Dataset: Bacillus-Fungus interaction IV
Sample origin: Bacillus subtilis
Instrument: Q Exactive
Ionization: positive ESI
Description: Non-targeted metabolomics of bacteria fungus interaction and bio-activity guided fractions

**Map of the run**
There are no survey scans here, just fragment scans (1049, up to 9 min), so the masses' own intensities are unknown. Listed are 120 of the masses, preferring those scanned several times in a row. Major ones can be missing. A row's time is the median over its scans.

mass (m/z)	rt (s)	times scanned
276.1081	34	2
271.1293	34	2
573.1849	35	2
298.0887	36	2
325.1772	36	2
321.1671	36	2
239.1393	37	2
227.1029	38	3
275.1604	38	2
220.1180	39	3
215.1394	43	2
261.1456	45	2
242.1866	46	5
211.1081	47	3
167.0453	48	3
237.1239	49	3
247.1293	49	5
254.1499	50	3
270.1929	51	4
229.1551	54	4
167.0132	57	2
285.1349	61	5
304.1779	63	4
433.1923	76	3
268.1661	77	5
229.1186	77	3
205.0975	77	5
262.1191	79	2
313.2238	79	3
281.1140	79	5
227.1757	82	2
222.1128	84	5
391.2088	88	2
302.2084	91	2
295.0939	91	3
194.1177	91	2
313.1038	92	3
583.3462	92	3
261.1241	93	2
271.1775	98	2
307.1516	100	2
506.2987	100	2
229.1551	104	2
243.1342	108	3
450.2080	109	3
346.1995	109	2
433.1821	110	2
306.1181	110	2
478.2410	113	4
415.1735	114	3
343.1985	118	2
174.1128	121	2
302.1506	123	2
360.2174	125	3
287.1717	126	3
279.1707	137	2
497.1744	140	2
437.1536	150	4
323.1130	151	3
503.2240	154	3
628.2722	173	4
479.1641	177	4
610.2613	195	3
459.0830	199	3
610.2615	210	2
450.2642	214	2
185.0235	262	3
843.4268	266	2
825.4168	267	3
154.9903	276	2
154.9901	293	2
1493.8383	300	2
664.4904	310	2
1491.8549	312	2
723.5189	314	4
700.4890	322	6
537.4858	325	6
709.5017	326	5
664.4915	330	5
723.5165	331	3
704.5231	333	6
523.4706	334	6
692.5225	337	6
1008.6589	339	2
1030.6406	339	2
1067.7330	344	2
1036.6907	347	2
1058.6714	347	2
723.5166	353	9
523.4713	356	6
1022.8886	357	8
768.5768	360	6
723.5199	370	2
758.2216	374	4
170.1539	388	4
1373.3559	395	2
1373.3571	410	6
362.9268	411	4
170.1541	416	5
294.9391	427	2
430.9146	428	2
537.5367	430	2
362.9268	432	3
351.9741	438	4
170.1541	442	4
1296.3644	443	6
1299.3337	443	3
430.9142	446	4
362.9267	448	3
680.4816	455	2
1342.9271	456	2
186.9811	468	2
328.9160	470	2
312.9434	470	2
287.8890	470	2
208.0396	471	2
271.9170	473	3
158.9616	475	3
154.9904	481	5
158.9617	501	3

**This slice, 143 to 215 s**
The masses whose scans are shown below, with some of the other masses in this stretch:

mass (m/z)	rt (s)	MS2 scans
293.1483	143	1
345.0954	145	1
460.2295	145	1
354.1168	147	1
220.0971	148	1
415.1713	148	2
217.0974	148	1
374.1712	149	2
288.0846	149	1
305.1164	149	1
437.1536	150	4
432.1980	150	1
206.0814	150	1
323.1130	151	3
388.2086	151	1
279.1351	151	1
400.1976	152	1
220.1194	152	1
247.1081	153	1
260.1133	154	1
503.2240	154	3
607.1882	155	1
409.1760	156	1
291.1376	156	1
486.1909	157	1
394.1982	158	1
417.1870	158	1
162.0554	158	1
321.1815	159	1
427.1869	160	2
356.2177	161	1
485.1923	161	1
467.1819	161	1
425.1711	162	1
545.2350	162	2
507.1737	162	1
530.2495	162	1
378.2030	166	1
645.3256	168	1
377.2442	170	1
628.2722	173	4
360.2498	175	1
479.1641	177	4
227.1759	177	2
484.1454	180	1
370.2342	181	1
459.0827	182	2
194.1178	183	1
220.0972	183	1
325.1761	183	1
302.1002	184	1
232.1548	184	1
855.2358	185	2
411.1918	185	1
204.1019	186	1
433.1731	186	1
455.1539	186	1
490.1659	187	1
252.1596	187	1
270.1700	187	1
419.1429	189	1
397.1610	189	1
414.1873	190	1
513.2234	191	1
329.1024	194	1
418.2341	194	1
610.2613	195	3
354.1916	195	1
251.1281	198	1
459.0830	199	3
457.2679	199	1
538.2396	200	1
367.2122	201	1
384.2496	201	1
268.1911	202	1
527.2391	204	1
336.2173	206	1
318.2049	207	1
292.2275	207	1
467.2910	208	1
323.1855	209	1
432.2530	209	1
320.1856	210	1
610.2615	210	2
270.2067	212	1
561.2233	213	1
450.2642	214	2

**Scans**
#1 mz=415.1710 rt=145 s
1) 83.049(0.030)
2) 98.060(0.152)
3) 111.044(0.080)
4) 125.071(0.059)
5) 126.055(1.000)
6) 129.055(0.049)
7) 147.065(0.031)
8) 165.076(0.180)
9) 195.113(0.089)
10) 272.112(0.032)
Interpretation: Tentative formulas, best first: C18H27N2O9+ 0.65. If C18H27N2O9+: assigned ions: 195.113 C10H15N2O2+, 165.076 C6H13O5+, 129.055 C6H9O3+, 126.055 C6H8NO2+, 125.071 C6H9N2O+, 111.044 C6H7O2+, 98.060 C5H8NO+. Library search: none.

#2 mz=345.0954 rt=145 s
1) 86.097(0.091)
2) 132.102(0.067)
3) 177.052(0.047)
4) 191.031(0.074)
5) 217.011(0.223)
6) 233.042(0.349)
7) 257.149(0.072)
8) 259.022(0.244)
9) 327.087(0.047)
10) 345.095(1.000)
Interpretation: Small ions: 132.102 C6H14NO2+, 86.097 C5H12N+. No formula scored well. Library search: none.

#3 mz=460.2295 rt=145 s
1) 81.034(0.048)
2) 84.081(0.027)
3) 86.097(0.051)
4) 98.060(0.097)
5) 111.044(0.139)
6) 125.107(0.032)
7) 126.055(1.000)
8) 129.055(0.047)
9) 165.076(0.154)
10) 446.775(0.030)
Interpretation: Tentative formulas, best first: C20H34N3O9+ 0.65; C18H39NO10P+ 0.12. If right, neutral C20H33N3O9, [M+H]+. If C20H34N3O9+: assigned ions: 165.076 C6H13O5+, 129.055 C6H9O3+, 126.055 C6H8NO2+, 111.044 C6H7O2+, 98.060 C5H8NO+, 86.097 C5H12N+, 81.034 C5H5O+. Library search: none.

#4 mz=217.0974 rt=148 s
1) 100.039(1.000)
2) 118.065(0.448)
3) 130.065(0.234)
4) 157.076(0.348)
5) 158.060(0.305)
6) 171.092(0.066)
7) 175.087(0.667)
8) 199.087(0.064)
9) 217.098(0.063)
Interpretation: Likely N-Acetyl-beta-oxotryptamine, CC(=O)NCC(=O)c1c[nH]c2ccccc12 (C12H12N2O2, [M+H]+). Confidence 0.71. Likely class: Indoles and derivatives.
Possible structures for C12H12N2O2 [M+H]+ (probability):
  N-Acetyl-beta-oxotryptamine, CC(=O)NCC(=O)c1c[nH]c2ccccc12: 0.71
  N-[(1S)-1-(1H-indol-3-yl)-2-oxoethyl]acetamide, CC(=O)NC(C=O)c1c[nH]c2ccccc12: 0.04
  something else: 0.25
Annotated peaks:
  m/z 100.039 C4H6NO2+ (piece *C(=O)CNC(C)=O)
  m/z 118.065 C8H8N+ (piece *c1c[nH]c2ccccc12)
  m/z 130.065 C9H8N+ indolylmethyl (quinolinium)
  m/z 157.076 C10H9N2+ (C2H4O2 lost)
  m/z 158.060 C10H8NO+ (piece *CC(=O)c1c[nH]c2ccccc12)
  m/z 171.092 C11H11N2+ (CH2O2 lost)
  m/z 175.087 C10H11N2O+ (C2H2O lost)
  m/z 199.087 C12H11N2O+ (H2O lost)
  m/z 217.098 precursor

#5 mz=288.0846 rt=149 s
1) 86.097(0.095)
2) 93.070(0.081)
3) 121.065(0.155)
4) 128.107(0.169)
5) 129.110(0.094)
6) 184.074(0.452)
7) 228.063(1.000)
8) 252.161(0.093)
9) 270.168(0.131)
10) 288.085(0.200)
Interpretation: Neutral losses: C2H4O2 to 228.063. Tentative formulas, best first: C8H19NO8P+ 0.70; C13H15NNaO5+ 0.16. If C8H19NO8P+: fragment formulas: 228.063 C6H15NO6P+, 184.074 C5H15NO4P+, 128.107 C7H14NO+, 121.065 C8H9O+, 93.070 C7H9+, 86.097 C5H12N+. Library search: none.

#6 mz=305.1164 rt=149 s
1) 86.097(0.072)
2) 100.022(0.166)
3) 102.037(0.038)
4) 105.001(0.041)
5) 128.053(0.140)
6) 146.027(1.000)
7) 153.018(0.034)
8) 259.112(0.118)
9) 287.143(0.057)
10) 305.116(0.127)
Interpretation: Likely formula C12H20N2O5S ([M+H]+, ion C12H21N2O5S+). Confidence 0.97.
Annotated peaks:
  m/z 86.097 C5H12N+
  m/z 100.022 C4H6NS+
  m/z 105.001 C3H5O2S+
  m/z 128.053 C6H10NS+ (C6H11NO5 lost)
  m/z 146.027 C5H8NO2S+ (C7H13NO3 lost)
  m/z 259.112 C11H19N2O3S+ (CH2O2 lost)
  m/z 305.116 precursor

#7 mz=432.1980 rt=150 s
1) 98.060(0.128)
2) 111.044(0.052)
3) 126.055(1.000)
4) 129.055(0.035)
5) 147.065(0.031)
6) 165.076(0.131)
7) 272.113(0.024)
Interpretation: Tentative formulas, best first: C18H30N3O9+ 0.73. If right, neutral C18H29N3O9, [M+H]+. If C18H30N3O9+: peaks explained: 165.076 C6H13O5+, 126.055 C6H8NO2+, 111.044 C6H7O2+, 98.060 C5H8NO+. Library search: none.

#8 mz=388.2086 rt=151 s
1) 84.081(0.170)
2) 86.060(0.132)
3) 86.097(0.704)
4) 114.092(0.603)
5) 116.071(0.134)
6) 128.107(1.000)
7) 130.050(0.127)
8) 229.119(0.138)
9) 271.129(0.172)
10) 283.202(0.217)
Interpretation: Likely formula C17H29N3O7 ([M+H]+, ion C17H30N3O7+). Confidence 0.94.
Annotated peaks:
  m/z 84.081 C5H10N+
  m/z 86.060 C4H8NO+
  m/z 86.097 C5H12N+
  m/z 114.092 C6H12NO+
  m/z 116.071 C5H10NO2+
  m/z 128.107 C7H14NO+
  m/z 130.050 C5H8NO3+
  m/z 229.119 C10H17N2O4+ (C7H13NO3 lost)
  m/z 271.129 C12H19N2O5+ (C5H11NO2 lost)
  m/z 283.202 C15H27N2O3+ (C2H3NO4 lost)

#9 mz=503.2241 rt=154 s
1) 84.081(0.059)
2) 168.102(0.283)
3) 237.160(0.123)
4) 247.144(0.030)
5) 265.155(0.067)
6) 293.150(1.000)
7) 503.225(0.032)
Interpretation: C22H35N2O11+ fits the precursor's mass; [M+H]+ of C22H34N2O11. Structure not assigned.
Annotated peaks:
  m/z 84.081 C5H10N+
  m/z 168.102 C9H14NO2+
  m/z 237.160 C13H21N2O2+
  m/z 265.155 C14H21N2O3+
  m/z 293.150 C15H21N2O4+
  m/z 503.225 precursor

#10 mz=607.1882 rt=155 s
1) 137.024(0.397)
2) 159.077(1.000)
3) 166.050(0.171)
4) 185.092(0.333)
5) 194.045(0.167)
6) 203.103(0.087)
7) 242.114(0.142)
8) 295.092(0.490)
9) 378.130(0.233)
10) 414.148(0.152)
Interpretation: Likely formula C26H30N4O13 ([M+H]+, ion C26H31N4O13+). Confidence 0.95. Likely class: Peptidomimetics.
Possible structures for C26H30N4O13 [M+H]+ (probability):
  Bacillibactin C, CC(O)C(NC(=O)CNC(=O)c1cccc(O)c1O)C(=O)OC(C)C(NC(=O)CNC(=O)c1cccc(O)c1O)C(=O)O: 0.44
  something else: 0.56
Annotated peaks:
  m/z 137.024 C7H5O3+
  m/z 159.077 C6H11N2O3+
  m/z 166.050 C8H8NO3+
  m/z 185.092 C8H13N2O3+
  m/z 194.045 C9H8NO4+
  m/z 203.103 C8H15N2O4+
  m/z 242.114 C10H16N3O4+
  m/z 295.092 C13H15N2O6+
  m/z 378.130 C17H20N3O7+

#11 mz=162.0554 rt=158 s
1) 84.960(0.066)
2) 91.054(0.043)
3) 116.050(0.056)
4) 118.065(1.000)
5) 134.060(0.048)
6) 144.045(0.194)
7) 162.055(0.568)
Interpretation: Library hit: Indole-3-carboxylic acid; C9H7NO2; [M+H]+; O=C(O)c1c[nH]c2ccccc12.
Annotated peaks:
  m/z 91.054 C7H7+ (C2HNO2 lost)
  m/z 116.050 C8H6N+ (CH2O2 lost)
  m/z 118.065 C8H8N+ (CO2 lost)
  m/z 134.060 C8H8NO+ (CO lost)
  m/z 144.045 C9H6NO+ (H2O lost)
  m/z 162.055 precursor

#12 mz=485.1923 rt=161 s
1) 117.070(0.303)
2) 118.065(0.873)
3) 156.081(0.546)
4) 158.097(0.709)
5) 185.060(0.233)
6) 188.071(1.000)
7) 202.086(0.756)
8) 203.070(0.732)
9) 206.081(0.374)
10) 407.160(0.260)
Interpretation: Tentatively CC(=O)OC(c1ccccc1)C(NC(=O)C1(N)CCC(O)(c2ccccc2)C1OC(C)=O)C(=O)O or a related isomer (C25H28N2O8, [M+H]+). Confidence 0.52.
Possible structures for C25H28N2O8 [M+H]+ (probability):
  CC(=O)OC(c1ccccc1)C(NC(=O)C1(N)CCC(O)(c2ccccc2)C1OC(C)=O)C(=O)O: 0.38
  something else: 0.62
Annotated peaks:
  m/z 117.070 C9H9+
  m/z 118.065 C8H8N+
  m/z 156.081 C11H10N+
  m/z 158.097 C11H12N+
  m/z 185.060 C12H9O2+
  m/z 188.071 C11H10NO2+
  m/z 202.086 C12H12NO2+
  m/z 203.070 C12H11O3+
  m/z 206.081 C11H12NO3+
  m/z 407.160 C23H23N2O5+ (C2H6O3 lost)

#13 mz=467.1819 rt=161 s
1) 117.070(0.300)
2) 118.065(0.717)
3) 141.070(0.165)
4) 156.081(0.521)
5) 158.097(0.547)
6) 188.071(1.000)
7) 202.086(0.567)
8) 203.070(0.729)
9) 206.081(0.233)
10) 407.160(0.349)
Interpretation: Elutes with scan 12, and together they fit one molecule, C25H28N2O8, as [M+H]+ there and [M+H-H2O]+ here. So this ion is probably C25H27N2O7+.
Annotated peaks:
  m/z 117.070 C9H9+
  m/z 118.065 C8H8N+
  m/z 141.070 C11H9+
  m/z 156.081 C11H10N+
  m/z 158.097 C11H12N+
  m/z 188.071 C11H10NO2+
  m/z 202.086 C12H12NO2+
  m/z 203.070 C12H11O3+
  m/z 206.081 C11H12NO3+
  m/z 407.160 C23H23N2O5+ (C2H4O2 lost)

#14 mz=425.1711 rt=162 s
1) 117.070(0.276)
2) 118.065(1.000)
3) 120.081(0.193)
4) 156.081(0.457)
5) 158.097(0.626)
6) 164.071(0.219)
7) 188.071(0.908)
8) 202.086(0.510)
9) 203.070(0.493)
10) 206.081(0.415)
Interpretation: Likely formula C23H24N2O6 ([M+H]+, ion C23H25N2O6+). Confidence 0.75. Likely class: Carboxylic acids and derivatives.
Annotated peaks:
  m/z 117.070 C9H9+
  m/z 118.065 C8H8N+
  m/z 120.081 C8H10N+
  m/z 156.081 C11H10N+
  m/z 158.097 C11H12N+
  m/z 164.071 C9H10NO2+
  m/z 188.071 C11H10NO2+
  m/z 202.086 C12H12NO2+
  m/z 203.070 C12H11O3+
  m/z 206.081 C11H12NO3+

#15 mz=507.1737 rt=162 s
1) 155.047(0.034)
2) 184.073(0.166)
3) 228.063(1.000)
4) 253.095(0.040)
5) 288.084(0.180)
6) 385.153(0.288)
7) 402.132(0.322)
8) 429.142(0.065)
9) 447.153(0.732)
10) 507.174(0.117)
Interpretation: Comes out with scan 12, and together they fit one molecule, C25H28N2O8, as [M+H]+ there and [M+Na]+ here. So this ion is probably C25H28N2NaO8+.
Annotated peaks:
  m/z 228.063 C11H11NNaO3+
  m/z 288.084 C13H15NNaO5+
  m/z 385.153 C22H22N2NaO3+ (C3H6O5 lost)
  m/z 402.132 C22H21NNaO5+ (C3H7NO3 lost)
  m/z 429.142 C23H22N2NaO5+ (C2H6O3 lost)
  m/z 447.153 C23H24N2NaO6+ (C2H4O2 lost)
  m/z 507.174 precursor

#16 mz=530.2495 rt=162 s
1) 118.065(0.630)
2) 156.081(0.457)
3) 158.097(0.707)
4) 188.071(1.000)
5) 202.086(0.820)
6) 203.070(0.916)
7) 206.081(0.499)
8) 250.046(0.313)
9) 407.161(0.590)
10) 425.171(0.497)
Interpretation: Small ions: 158.097 C11H12N+, 156.081 C11H10N+, 118.065 C8H8N+. No formula scored well. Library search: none.

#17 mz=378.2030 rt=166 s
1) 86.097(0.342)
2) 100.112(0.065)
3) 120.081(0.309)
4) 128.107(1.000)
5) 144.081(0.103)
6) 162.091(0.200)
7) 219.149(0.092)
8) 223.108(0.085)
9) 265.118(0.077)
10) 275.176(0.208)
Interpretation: Likely formula C19H27N3O5 ([M+H]+, ion C19H28N3O5+). Confidence 0.99.
Annotated peaks:
  m/z 86.097 C5H12N+
  m/z 100.112 C6H14N+
  m/z 120.081 C8H10N+
  m/z 128.107 C7H14NO+
  m/z 144.081 C10H10N+
  m/z 162.091 C10H12NO+
  m/z 219.149 C13H19N2O+ (C6H9NO4 lost)
  m/z 223.108 C11H15N2O3+ (C8H13NO2 lost)
  m/z 265.118 C13H17N2O4+ (C6H11NO lost)
  m/z 275.176 C16H23N2O2+ (C3H5NO3 lost)

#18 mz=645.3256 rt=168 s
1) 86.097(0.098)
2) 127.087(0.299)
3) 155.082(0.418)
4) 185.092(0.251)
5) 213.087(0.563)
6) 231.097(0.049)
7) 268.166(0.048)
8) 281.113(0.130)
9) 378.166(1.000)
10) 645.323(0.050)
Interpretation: Tentative composition C29H46N6NaO9+. This ion alone may not settle the call. Confidence 0.56.
Annotated peaks:
  m/z 86.097 C5H12N+
  m/z 127.087 C6H11N2O+
  m/z 155.082 C7H11N2O2+
  m/z 185.092 C8H13N2O3+
  m/z 213.087 C9H13N2O4+
  m/z 268.166 C13H22N3O3+
  m/z 645.323 precursor

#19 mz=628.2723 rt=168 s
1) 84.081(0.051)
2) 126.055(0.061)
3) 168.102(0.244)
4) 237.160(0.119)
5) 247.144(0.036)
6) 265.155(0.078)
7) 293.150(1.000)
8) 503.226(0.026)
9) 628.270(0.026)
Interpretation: Small ions: 126.055 C6H8NO2+, 84.081 C5H10N+. Tentative formulas, best first: C28H42N3O13+ 0.23. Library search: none.

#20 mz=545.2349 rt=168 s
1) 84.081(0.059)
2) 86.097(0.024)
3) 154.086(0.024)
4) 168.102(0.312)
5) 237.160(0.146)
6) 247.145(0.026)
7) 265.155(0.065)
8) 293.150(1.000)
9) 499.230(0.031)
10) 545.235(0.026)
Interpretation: Tentative formulas, best first: C24H37N2O12+ 0.69; C25H41N2O7S2+ 0.27. If right, neutral C24H36N2O12, [M+H]+. If C24H37N2O12+: assigned product ions: 293.150 C15H21N2O4+, 265.155 C14H21N2O3+, 237.160 C13H21N2O2+, 168.102 C9H14NO2+, 84.081 C5H10N+. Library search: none.

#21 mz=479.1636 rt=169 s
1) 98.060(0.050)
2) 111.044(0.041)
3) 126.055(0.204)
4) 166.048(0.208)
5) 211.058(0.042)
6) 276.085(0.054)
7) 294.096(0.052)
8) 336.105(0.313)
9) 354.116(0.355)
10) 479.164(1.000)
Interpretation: Neutral losses: C8H13NO5 to 276.085. Small ions: 126.055 C6H8NO2+, 111.044 C6H7O2+, 98.060 C5H8NO+. Tentative formulas, best first: C20H28N2NaO10+ 0.30. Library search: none.

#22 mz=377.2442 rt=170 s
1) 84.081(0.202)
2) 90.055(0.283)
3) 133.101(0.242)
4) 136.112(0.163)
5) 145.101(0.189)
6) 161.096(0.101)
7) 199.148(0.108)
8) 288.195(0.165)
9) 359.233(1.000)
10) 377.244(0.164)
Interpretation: Likely formula C21H32N2O4 ([M+H]+, ion C21H33N2O4+). Confidence 0.71.
Annotated peaks:
  m/z 84.081 C5H10N+
  m/z 90.055 C3H8NO2+
  m/z 133.101 C10H13+
  m/z 136.112 C9H14N+
  m/z 145.101 C11H13+
  m/z 161.096 C11H13O+
  m/z 199.148 C15H19+ (C6H14N2O4 lost)
  m/z 359.233 C21H31N2O3+ (H2O lost)
  m/z 377.244 precursor

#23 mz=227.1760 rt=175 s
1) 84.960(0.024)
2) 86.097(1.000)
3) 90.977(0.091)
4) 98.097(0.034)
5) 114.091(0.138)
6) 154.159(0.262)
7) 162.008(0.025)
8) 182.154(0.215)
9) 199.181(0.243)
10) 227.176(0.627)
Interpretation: Tentatively Cyclo(L-leucyl-leucyl), CC(C)CC1NC(=O)C(CC(C)C)NC1=O or a related isomer (C12H22N2O2, [M+H]+). Confidence 0.50.
Annotated peaks:
  m/z 86.097 C5H12N+ (C7H11NO2 lost)
  m/z 114.091 C6H12NO+ (C6H11NO lost)
  m/z 154.159 C10H20N+ (C2H3NO2 lost)
  m/z 182.154 C11H20NO+ (CH3NO lost)
  m/z 199.181 C11H23N2O+ (CO lost)
  m/z 227.176 precursor

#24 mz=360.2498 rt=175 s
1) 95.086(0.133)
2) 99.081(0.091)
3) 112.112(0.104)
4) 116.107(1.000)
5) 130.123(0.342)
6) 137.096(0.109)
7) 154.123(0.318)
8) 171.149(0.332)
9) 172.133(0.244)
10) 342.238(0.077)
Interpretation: Likely formula C17H33N3O5 ([M+H]+, ion C17H34N3O5+). Confidence 0.85. Likely class: Carboxylic acids and derivatives.
Annotated peaks:
  m/z 95.086 C7H11+
  m/z 99.081 C6H11O+
  m/z 112.112 C7H14N+
  m/z 116.107 C6H14NO+
  m/z 130.123 C7H16NO+
  m/z 137.096 C9H13O+
  m/z 154.123 C9H16NO+
  m/z 171.149 C9H19N2O+ (C8H15NO4 lost)
  m/z 172.133 C9H18NO2+ (C8H16N2O3 lost)
  m/z 342.238 C17H32N3O4+ (H2O lost)

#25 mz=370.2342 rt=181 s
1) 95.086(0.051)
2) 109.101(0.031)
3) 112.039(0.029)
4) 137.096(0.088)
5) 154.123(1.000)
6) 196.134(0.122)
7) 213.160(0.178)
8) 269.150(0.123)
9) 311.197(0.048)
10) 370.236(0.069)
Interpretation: Tentative composition C18H32N3O5+. Confidence 0.77.
Annotated peaks:
  m/z 95.086 C7H11+
  m/z 137.096 C9H13O+
  m/z 154.123 C9H16NO+
  m/z 196.134 C11H18NO2+ (C7H14N2O3 lost)
  m/z 213.160 C11H21N2O2+ (C7H11NO3 lost)
  m/z 269.150 C13H21N2O4+ (C5H11NO lost)
  m/z 311.197 C16H27N2O4+ (C2H5NO lost)
  m/z 370.236 precursor

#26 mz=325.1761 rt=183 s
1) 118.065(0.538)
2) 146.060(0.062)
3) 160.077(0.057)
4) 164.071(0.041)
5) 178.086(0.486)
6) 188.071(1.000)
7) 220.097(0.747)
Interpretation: Tentative composition C16H25N2O5+. Confidence 0.62.
Possible structures for C16H21NO5 [M+NH4]+ (probability):
  CCCC(=O)OC(c1ccccc1)C(NC(C)=O)C(=O)OC (in silico): 0.10
  something else: 0.90
Annotated peaks:
  m/z 118.065 C8H8N+
  m/z 146.060 C9H8NO+ (C7H17NO4 lost)
  m/z 160.077 C10H10NO+ (C6H15NO4 lost)
  m/z 164.071 C9H10NO2+ (C7H15NO3 lost)
  m/z 178.086 C10H12NO2+ (C6H13NO3 lost)
  m/z 220.097 C12H14NO3+ (C4H11NO2 lost)

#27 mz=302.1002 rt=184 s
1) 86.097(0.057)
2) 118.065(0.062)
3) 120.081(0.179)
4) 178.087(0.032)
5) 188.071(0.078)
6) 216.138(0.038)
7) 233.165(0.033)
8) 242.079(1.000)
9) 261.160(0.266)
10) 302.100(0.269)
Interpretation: Likely formula C14H17NO5 ([M+Na]+, ion C14H17NNaO5+). Confidence 0.90.
Possible structures for C14H17NO5 [M+Na]+ (probability):
  methyl (2R,3S)-2-acetamido-3-acetyloxy-3-phenylpropanoate, COC(=O)C(NC(C)=O)C(OC(C)=O)c1ccccc1: 0.41
  methyl (2R,3S)-3-acetamido-2-acetyloxy-3-phenylpropanoate, COC(=O)C(OC(C)=O)C(NC(C)=O)c1ccccc1: 0.06
  dimethyl (2R,3S)-2-acetamido-3-phenylbutanedioate, COC(=O)C(NC(C)=O)C(C(=O)OC)c1ccccc1: 0.03
  methyl 3-(2-acetamidophenyl)-3-acetyloxypropanoate, COC(=O)CC(OC(C)=O)c1ccccc1NC(C)=O: 0.03
  something else: 0.47
Annotated peaks:
  m/z 86.097 C5H12N+
  m/z 118.065 C8H8N+ (C6H9NaO5 lost)
  m/z 120.081 C8H10N+ (C6H7NaO5 lost)
  m/z 188.071 C11H10NO2+ (C3H7NaO3 lost)
  m/z 242.079 C12H13NNaO3+ (C2H4O2 lost)
  m/z 302.100 precursor

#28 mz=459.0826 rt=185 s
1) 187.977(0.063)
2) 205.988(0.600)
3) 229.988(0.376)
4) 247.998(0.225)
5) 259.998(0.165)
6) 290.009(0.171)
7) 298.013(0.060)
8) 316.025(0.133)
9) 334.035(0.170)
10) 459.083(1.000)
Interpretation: Tentative formulas, best first: C16H19N4O10S+ 0.10. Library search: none.

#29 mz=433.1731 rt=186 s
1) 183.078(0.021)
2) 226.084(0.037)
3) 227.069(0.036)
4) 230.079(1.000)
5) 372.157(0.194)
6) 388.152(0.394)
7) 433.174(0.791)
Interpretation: Likely formula C23H26N2O5 ([M+Na]+, ion C23H26N2NaO5+). Confidence 0.87. Likely class: Carboxylic acids and derivatives.
Possible structures for C23H26N2O5 [M+Na]+ (probability):
  Quinaprilat, CC(NC(CCc1ccccc1)C(=O)O)C(=O)N1Cc2ccccc2CC1C(=O)O: 0.14
  something else: 0.86
Annotated peaks:
  m/z 230.079 C11H13NNaO3+
  m/z 372.157 C22H23NNaO3+ (CH3NO2 lost)
  m/z 388.152 C22H23NNaO4+ (CH3NO lost)
  m/z 433.174 precursor

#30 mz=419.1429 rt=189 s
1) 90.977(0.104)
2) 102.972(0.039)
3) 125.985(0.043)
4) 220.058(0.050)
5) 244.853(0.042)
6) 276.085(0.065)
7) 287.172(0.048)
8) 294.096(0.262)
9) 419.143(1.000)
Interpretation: Tentatively [C-]#[N+]C(C(=O)OCC(O)C(O)C(O)C(O)COC(=O)C([N+]#[C-])=C(C)C)=C(C)C (C18H24N2O8, [M+Na]+). Confidence 0.65.
Possible structures for C18H24N2O8 [M+Na]+ (probability):
  [C-]#[N+]C(C(=O)OCC(O)C(O)C(O)C(O)COC(=O)C([N+]#[C-])=C(C)C)=C(C)C: 0.65
  something else: 0.35
Annotated peaks:
  m/z 220.058 C9H11NNaO4+ (C9H13NO4 lost)
  m/z 276.085 C12H15NNaO5+ (C6H9NO3 lost)
  m/z 287.172 C15H24N2NaO2+ (C3O6 lost)
  m/z 294.096 C12H17NNaO6+ (C6H7NO2 lost)
  m/z 419.143 precursor

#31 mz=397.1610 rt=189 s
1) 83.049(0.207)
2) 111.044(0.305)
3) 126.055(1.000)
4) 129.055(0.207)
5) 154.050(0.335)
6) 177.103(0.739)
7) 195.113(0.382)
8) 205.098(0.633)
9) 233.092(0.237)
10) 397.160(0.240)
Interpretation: Appears at about the same time as scan 30, and together they fit one molecule, C18H24N2O8, as [M+Na]+ there and [M+H]+ here. Tentatively [C-]#[N+]C(C(=O)OCC(O)C(O)C(O)C(O)COC(=O)C([N+]#[C-])=C(C)C)=C(C)C (C18H24N2O8, [M+H]+). This ion alone may not settle the call. Confidence 0.60.
Annotated peaks:
  m/z 83.049 C5H7O+
  m/z 111.044 C6H7O2+
  m/z 126.055 C6H8NO2+
  m/z 129.055 C6H9O3+
  m/z 154.050 C7H8NO3+
  m/z 177.103 C10H13N2O+
  m/z 195.113 C10H15N2O2+
  m/z 205.098 C11H13N2O2+ (C7H12O6 lost)
  m/z 233.092 C12H13N2O3+ (C6H12O5 lost)
  m/z 397.160 precursor

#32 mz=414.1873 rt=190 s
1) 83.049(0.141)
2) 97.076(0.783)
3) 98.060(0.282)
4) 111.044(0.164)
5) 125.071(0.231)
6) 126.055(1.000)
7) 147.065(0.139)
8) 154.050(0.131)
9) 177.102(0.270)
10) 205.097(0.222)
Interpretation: Appears at about the same time as scan 30, and together they fit one molecule, C18H24N2O8, as [M+Na]+ there and [M+NH4]+ here. Tentatively [C-]#[N+]C(C(=O)OCC(O)C(O)C(O)C(O)COC(=O)C([N+]#[C-])=C(C)C)=C(C)C (C18H24N2O8, [M+NH4]+). This ion alone may not settle the call. Confidence 0.60.
Annotated peaks:
  m/z 83.049 C5H7O+
  m/z 97.076 C5H9N2+
  m/z 98.060 C5H8NO+
  m/z 111.044 C6H7O2+
  m/z 125.071 C6H9N2O+
  m/z 126.055 C6H8NO2+
  m/z 147.065 C6H11O4+
  m/z 154.050 C7H8NO3+
  m/z 177.102 C10H13N2O+
  m/z 205.097 C11H13N2O2+

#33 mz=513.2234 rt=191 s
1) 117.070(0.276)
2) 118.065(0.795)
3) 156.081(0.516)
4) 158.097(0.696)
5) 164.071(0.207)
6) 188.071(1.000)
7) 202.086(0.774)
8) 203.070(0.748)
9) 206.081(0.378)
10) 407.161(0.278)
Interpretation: Tentative composition C27H33N2O8+. Confidence 0.59.
Annotated peaks:
  m/z 117.070 C9H9+
  m/z 118.065 C8H8N+
  m/z 156.081 C11H10N+
  m/z 158.097 C11H12N+
  m/z 164.071 C9H10NO2+
  m/z 188.071 C11H10NO2+
  m/z 202.086 C12H12NO2+
  m/z 203.070 C12H11O3+
  m/z 206.081 C11H12NO3+
  m/z 407.161 C23H23N2O5+ (C4H10O3 lost)

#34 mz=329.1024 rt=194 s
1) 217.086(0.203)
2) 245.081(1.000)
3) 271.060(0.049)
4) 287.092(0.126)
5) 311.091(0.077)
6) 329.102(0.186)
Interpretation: Likely formula C18H16O6 ([M+H]+, ion C18H17O6+). Confidence 0.88.
Annotated peaks:
  m/z 217.086 C13H13O3+ (C5H4O3 lost)
  m/z 245.081 C14H13O4+ (C4H4O2 lost)
  m/z 271.060 C15H11O5+ (C3H6O lost)
  m/z 287.092 C16H15O5+ (C2H2O lost)
  m/z 311.091 C18H15O5+ (H2O lost)
  m/z 329.102 precursor

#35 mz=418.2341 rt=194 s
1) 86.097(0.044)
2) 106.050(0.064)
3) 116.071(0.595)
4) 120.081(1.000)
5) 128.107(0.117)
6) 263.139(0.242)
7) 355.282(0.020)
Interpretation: Likely formula C22H31N3O5 ([M+H]+, ion C22H32N3O5+). Confidence 1.00.
Possible structures for C22H31N3O5 [M+H]+ (probability):
  CCC(C)C(NC(C)=O)C(=O)NC(Cc1ccccc1)C(=O)N1CCCC1C(=O)O (in silico): 0.11
  CC(=O)NC(CC(C)C)C(=O)NC(Cc1ccccc1)C(=O)N1CCCC1C(=O)O (in silico): 0.10
  something else: 0.79
Annotated peaks:
  m/z 86.097 C5H12N+
  m/z 106.050 C3H8NO3+
  m/z 116.071 C5H10NO2+
  m/z 120.081 C8H10N+
  m/z 128.107 C7H14NO+
  m/z 263.139 C14H19N2O3+ (C8H13NO2 lost)

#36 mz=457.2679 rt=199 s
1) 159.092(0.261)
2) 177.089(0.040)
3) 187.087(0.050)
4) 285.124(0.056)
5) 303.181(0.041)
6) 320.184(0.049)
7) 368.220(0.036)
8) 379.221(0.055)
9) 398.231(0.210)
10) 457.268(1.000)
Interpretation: Neutral losses: C6H6 to 379.221. Small ions: 159.092 C10H11N2+. No formula scored well. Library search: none.

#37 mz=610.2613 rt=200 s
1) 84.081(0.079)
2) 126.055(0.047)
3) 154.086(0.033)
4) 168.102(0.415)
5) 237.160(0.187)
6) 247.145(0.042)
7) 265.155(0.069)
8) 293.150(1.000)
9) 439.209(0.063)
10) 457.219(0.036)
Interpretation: Small ions: 84.081 C5H10N+. Tentative formulas, best first: C28H40N3O12+ 0.27. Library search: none.

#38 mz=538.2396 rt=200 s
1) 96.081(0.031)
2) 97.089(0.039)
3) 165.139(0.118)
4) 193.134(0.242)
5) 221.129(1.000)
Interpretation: Small ions: 165.139 C10H17N2+. Tentative formulas, best first: C25H36N3O10+ 0.28. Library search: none.

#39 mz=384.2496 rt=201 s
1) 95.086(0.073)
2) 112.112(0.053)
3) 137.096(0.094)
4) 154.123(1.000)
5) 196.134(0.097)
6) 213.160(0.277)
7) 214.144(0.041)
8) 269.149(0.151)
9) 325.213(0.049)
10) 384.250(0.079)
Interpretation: Likely formula C19H33N3O5 ([M+H]+, ion C19H34N3O5+). Confidence 0.78.
Annotated peaks:
  m/z 95.086 C7H11+
  m/z 112.112 C7H14N+
  m/z 137.096 C9H13O+
  m/z 154.123 C9H16NO+
  m/z 196.134 C11H18NO2+ (C8H16N2O3 lost)
  m/z 213.160 C11H21N2O2+ (C8H13NO3 lost)
  m/z 214.144 C11H20NO3+ (C8H14N2O2 lost)
  m/z 269.149 C13H21N2O4+ (C6H13NO lost)
  m/z 325.213 C17H29N2O4+ (C2H5NO lost)
  m/z 384.250 precursor

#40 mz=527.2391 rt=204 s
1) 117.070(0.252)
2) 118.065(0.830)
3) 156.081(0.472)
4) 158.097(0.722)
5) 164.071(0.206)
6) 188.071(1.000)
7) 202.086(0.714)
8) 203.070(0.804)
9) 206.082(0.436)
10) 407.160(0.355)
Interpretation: Small ions: 158.097 C11H12N+, 156.081 C11H10N+, 118.065 C8H8N+, 117.070 C9H9+. Tentative formulas, best first: C28H35N2O8+ 0.39. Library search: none.

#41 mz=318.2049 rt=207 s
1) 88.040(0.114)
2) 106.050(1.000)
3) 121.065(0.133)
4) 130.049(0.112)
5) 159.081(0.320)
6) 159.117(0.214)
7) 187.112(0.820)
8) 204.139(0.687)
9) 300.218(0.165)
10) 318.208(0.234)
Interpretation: Tentative composition C19H28NO3+. Confidence 0.72.
Annotated peaks:
  m/z 88.040 C3H6NO2+
  m/z 106.050 C3H8NO3+
  m/z 121.065 C8H9O+ (C11H19NO2 lost)
  m/z 130.049 C5H8NO3+ (C14H20 lost)
  m/z 159.081 C11H11O+ (C8H17NO2 lost)
  m/z 159.117 C12H15+ (C7H13NO3 lost)
  m/z 187.112 C13H15O+ (C6H13NO2 lost)
  m/z 204.139 C13H18NO+ (C6H10O2 lost)
  m/z 318.208 precursor

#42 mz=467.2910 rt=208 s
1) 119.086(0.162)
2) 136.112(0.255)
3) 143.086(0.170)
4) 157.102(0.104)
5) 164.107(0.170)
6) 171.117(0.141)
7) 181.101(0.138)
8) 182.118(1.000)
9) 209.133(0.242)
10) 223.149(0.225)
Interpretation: Tentative composition C28H39N2O4+. Confidence 0.63.
Annotated peaks:
  m/z 119.086 C9H11+
  m/z 136.112 C9H14N+
  m/z 143.086 C11H11+
  m/z 157.102 C12H13+
  m/z 164.107 C10H14NO+
  m/z 171.117 C13H15+
  m/z 181.101 C14H13+
  m/z 182.118 C10H16NO2+
  m/z 209.133 C16H17+
  m/z 223.149 C17H19+

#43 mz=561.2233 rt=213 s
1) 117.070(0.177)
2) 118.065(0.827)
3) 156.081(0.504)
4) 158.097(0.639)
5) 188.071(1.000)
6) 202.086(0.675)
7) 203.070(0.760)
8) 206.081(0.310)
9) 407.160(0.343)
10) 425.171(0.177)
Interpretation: Small ions: 158.097 C11H12N+, 156.081 C11H10N+, 118.065 C8H8N+, 117.070 C9H9+. Tentative formulas, best first: C31H33N2O8+ 0.24. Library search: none.

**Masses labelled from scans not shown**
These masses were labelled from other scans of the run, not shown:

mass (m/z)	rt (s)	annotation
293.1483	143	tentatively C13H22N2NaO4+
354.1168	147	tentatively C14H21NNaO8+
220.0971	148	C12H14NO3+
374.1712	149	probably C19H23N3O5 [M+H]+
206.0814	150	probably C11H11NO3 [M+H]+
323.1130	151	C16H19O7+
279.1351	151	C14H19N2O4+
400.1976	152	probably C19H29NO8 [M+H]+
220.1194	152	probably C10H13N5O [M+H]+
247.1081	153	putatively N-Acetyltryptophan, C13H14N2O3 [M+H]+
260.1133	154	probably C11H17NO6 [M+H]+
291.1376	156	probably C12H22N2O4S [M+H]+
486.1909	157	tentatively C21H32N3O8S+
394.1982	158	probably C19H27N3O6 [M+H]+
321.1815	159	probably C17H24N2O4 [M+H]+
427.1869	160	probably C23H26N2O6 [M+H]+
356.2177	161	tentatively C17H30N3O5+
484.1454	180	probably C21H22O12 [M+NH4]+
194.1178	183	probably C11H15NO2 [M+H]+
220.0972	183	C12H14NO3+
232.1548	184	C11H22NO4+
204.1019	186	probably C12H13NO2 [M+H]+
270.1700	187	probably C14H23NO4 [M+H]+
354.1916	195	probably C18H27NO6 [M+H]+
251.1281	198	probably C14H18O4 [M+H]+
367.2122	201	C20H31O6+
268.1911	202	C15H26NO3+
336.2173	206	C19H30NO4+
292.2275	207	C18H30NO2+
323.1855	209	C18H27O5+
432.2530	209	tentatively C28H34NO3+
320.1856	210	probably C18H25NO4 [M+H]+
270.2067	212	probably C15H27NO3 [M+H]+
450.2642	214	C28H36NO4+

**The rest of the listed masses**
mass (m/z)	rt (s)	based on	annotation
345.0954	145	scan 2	not assigned
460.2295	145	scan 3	not assigned
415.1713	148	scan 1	not assigned
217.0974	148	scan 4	likely N-Acetyl-beta-oxotryptamine, C12H12N2O2 [M+H]+
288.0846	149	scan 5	not assigned
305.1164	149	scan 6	probably C12H20N2O5S [M+H]+
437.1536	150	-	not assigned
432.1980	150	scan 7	not assigned
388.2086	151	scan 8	probably C17H29N3O7 [M+H]+
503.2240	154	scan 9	probably C22H34N2O11 [M+H]+
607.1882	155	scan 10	probably C26H30N4O13 [M+H]+
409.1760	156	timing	probably [M+H-H2O]+ of the molecule that gives 427.1869 (C23H26N2O6)
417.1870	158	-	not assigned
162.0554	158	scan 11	putatively Indole-3-carboxylic acid, C9H7NO2 [M+H]+
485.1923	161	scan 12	tentatively CC(=O)OC(c1ccccc1)C(NC(=O)C1(N)CCC(O)(c2ccccc2)C1OC(C)=O)C(=O)O or an isomer, C25H28N2O8 [M+H]+
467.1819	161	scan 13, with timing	probably [M+H-H2O]+ of the molecule that gives 485.1923 (C25H28N2O8)
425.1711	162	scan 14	probably C23H24N2O6 [M+H]+
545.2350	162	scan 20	not assigned
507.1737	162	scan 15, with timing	probably [M+Na]+ of the molecule that gives 485.1923 (C25H28N2O8)
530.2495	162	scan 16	not assigned
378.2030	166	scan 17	probably C19H27N3O5 [M+H]+
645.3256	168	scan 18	tentatively C29H46N6NaO9+
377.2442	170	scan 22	probably C21H32N2O4 [M+H]+
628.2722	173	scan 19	not assigned
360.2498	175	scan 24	probably C17H33N3O5 [M+H]+
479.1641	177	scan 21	not assigned
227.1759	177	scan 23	tentatively Cyclo(L-leucyl-leucyl) or an isomer, C12H22N2O2 [M+H]+
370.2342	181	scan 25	tentatively C18H32N3O5+
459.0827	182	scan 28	not assigned
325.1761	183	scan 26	tentatively C16H25N2O5+
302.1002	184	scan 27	probably C14H17NO5 [M+Na]+
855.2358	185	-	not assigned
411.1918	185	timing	probably [M+H]+ of the molecule that gives 433.1731 (C23H26N2O5)
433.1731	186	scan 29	probably C23H26N2O5 [M+Na]+
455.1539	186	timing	probably [M+2Na-H]+ of the molecule that gives 433.1731 (C23H26N2O5)
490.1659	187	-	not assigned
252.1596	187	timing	probably [M+H-H2O]+ of the molecule that gives 270.1700 (C14H23NO4)
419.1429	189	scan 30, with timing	probably [M+Na]+ of the molecule that gives 397.1610 (C18H24N2O8)
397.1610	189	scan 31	tentatively [C-]#[N+]C(C(=O)OCC(O)C(O)C(O)C(O)COC(=O)C([N+]#[C-])=C(C)C)=C(C)C, C18H24N2O8 [M+H]+
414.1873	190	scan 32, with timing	probably [M+NH4]+ of the molecule that gives 397.1610 (C18H24N2O8)
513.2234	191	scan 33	tentatively C27H33N2O8+
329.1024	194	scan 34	probably C18H16O6 [M+H]+
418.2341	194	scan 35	probably C22H31N3O5 [M+H]+
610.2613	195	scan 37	not assigned
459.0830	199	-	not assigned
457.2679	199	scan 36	not assigned
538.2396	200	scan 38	not assigned
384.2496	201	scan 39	probably C19H33N3O5 [M+H]+
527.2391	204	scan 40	not assigned
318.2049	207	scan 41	tentatively C19H28NO3+
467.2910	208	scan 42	tentatively C28H39N2O4+
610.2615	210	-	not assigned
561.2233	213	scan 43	not assigned

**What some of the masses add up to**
- At 160 s, 2 masses probably come from one molecule, C23H26N2O6: 427.1869 [M+H]+ and 409.1760 [M+H-H2O]+.
- At 161 s, 3 masses probably come from one molecule, tentatively CC(=O)OC(c1ccccc1)C(NC(=O)C1(N)CCC(O)(c2ccccc2)C1OC(C)=O)C(=O)O or an isomer (C25H28N2O8): 485.1923 [M+H]+, 507.1737 [M+Na]+ and 467.1819 [M+H-H2O]+.
- At 186 s, 3 masses probably come from one molecule, C23H26N2O5: 433.1731 [M+Na]+, 411.1918 [M+H]+ and 455.1539 [M+2Na-H]+.
- At 187 s, 2 masses probably come from one molecule, C14H23NO4: 270.1700 [M+H]+ and 252.1596 [M+H-H2O]+.
- At 189 s, 3 masses probably come from one molecule, tentatively [C-]#[N+]C(C(=O)OCC(O)C(O)C(O)C(O)COC(=O)C([N+]#[C-])=C(C)C)=C(C)C (C18H24N2O8): 397.1610 [M+H]+, 419.1429 [M+Na]+ and 414.1873 [M+NH4]+.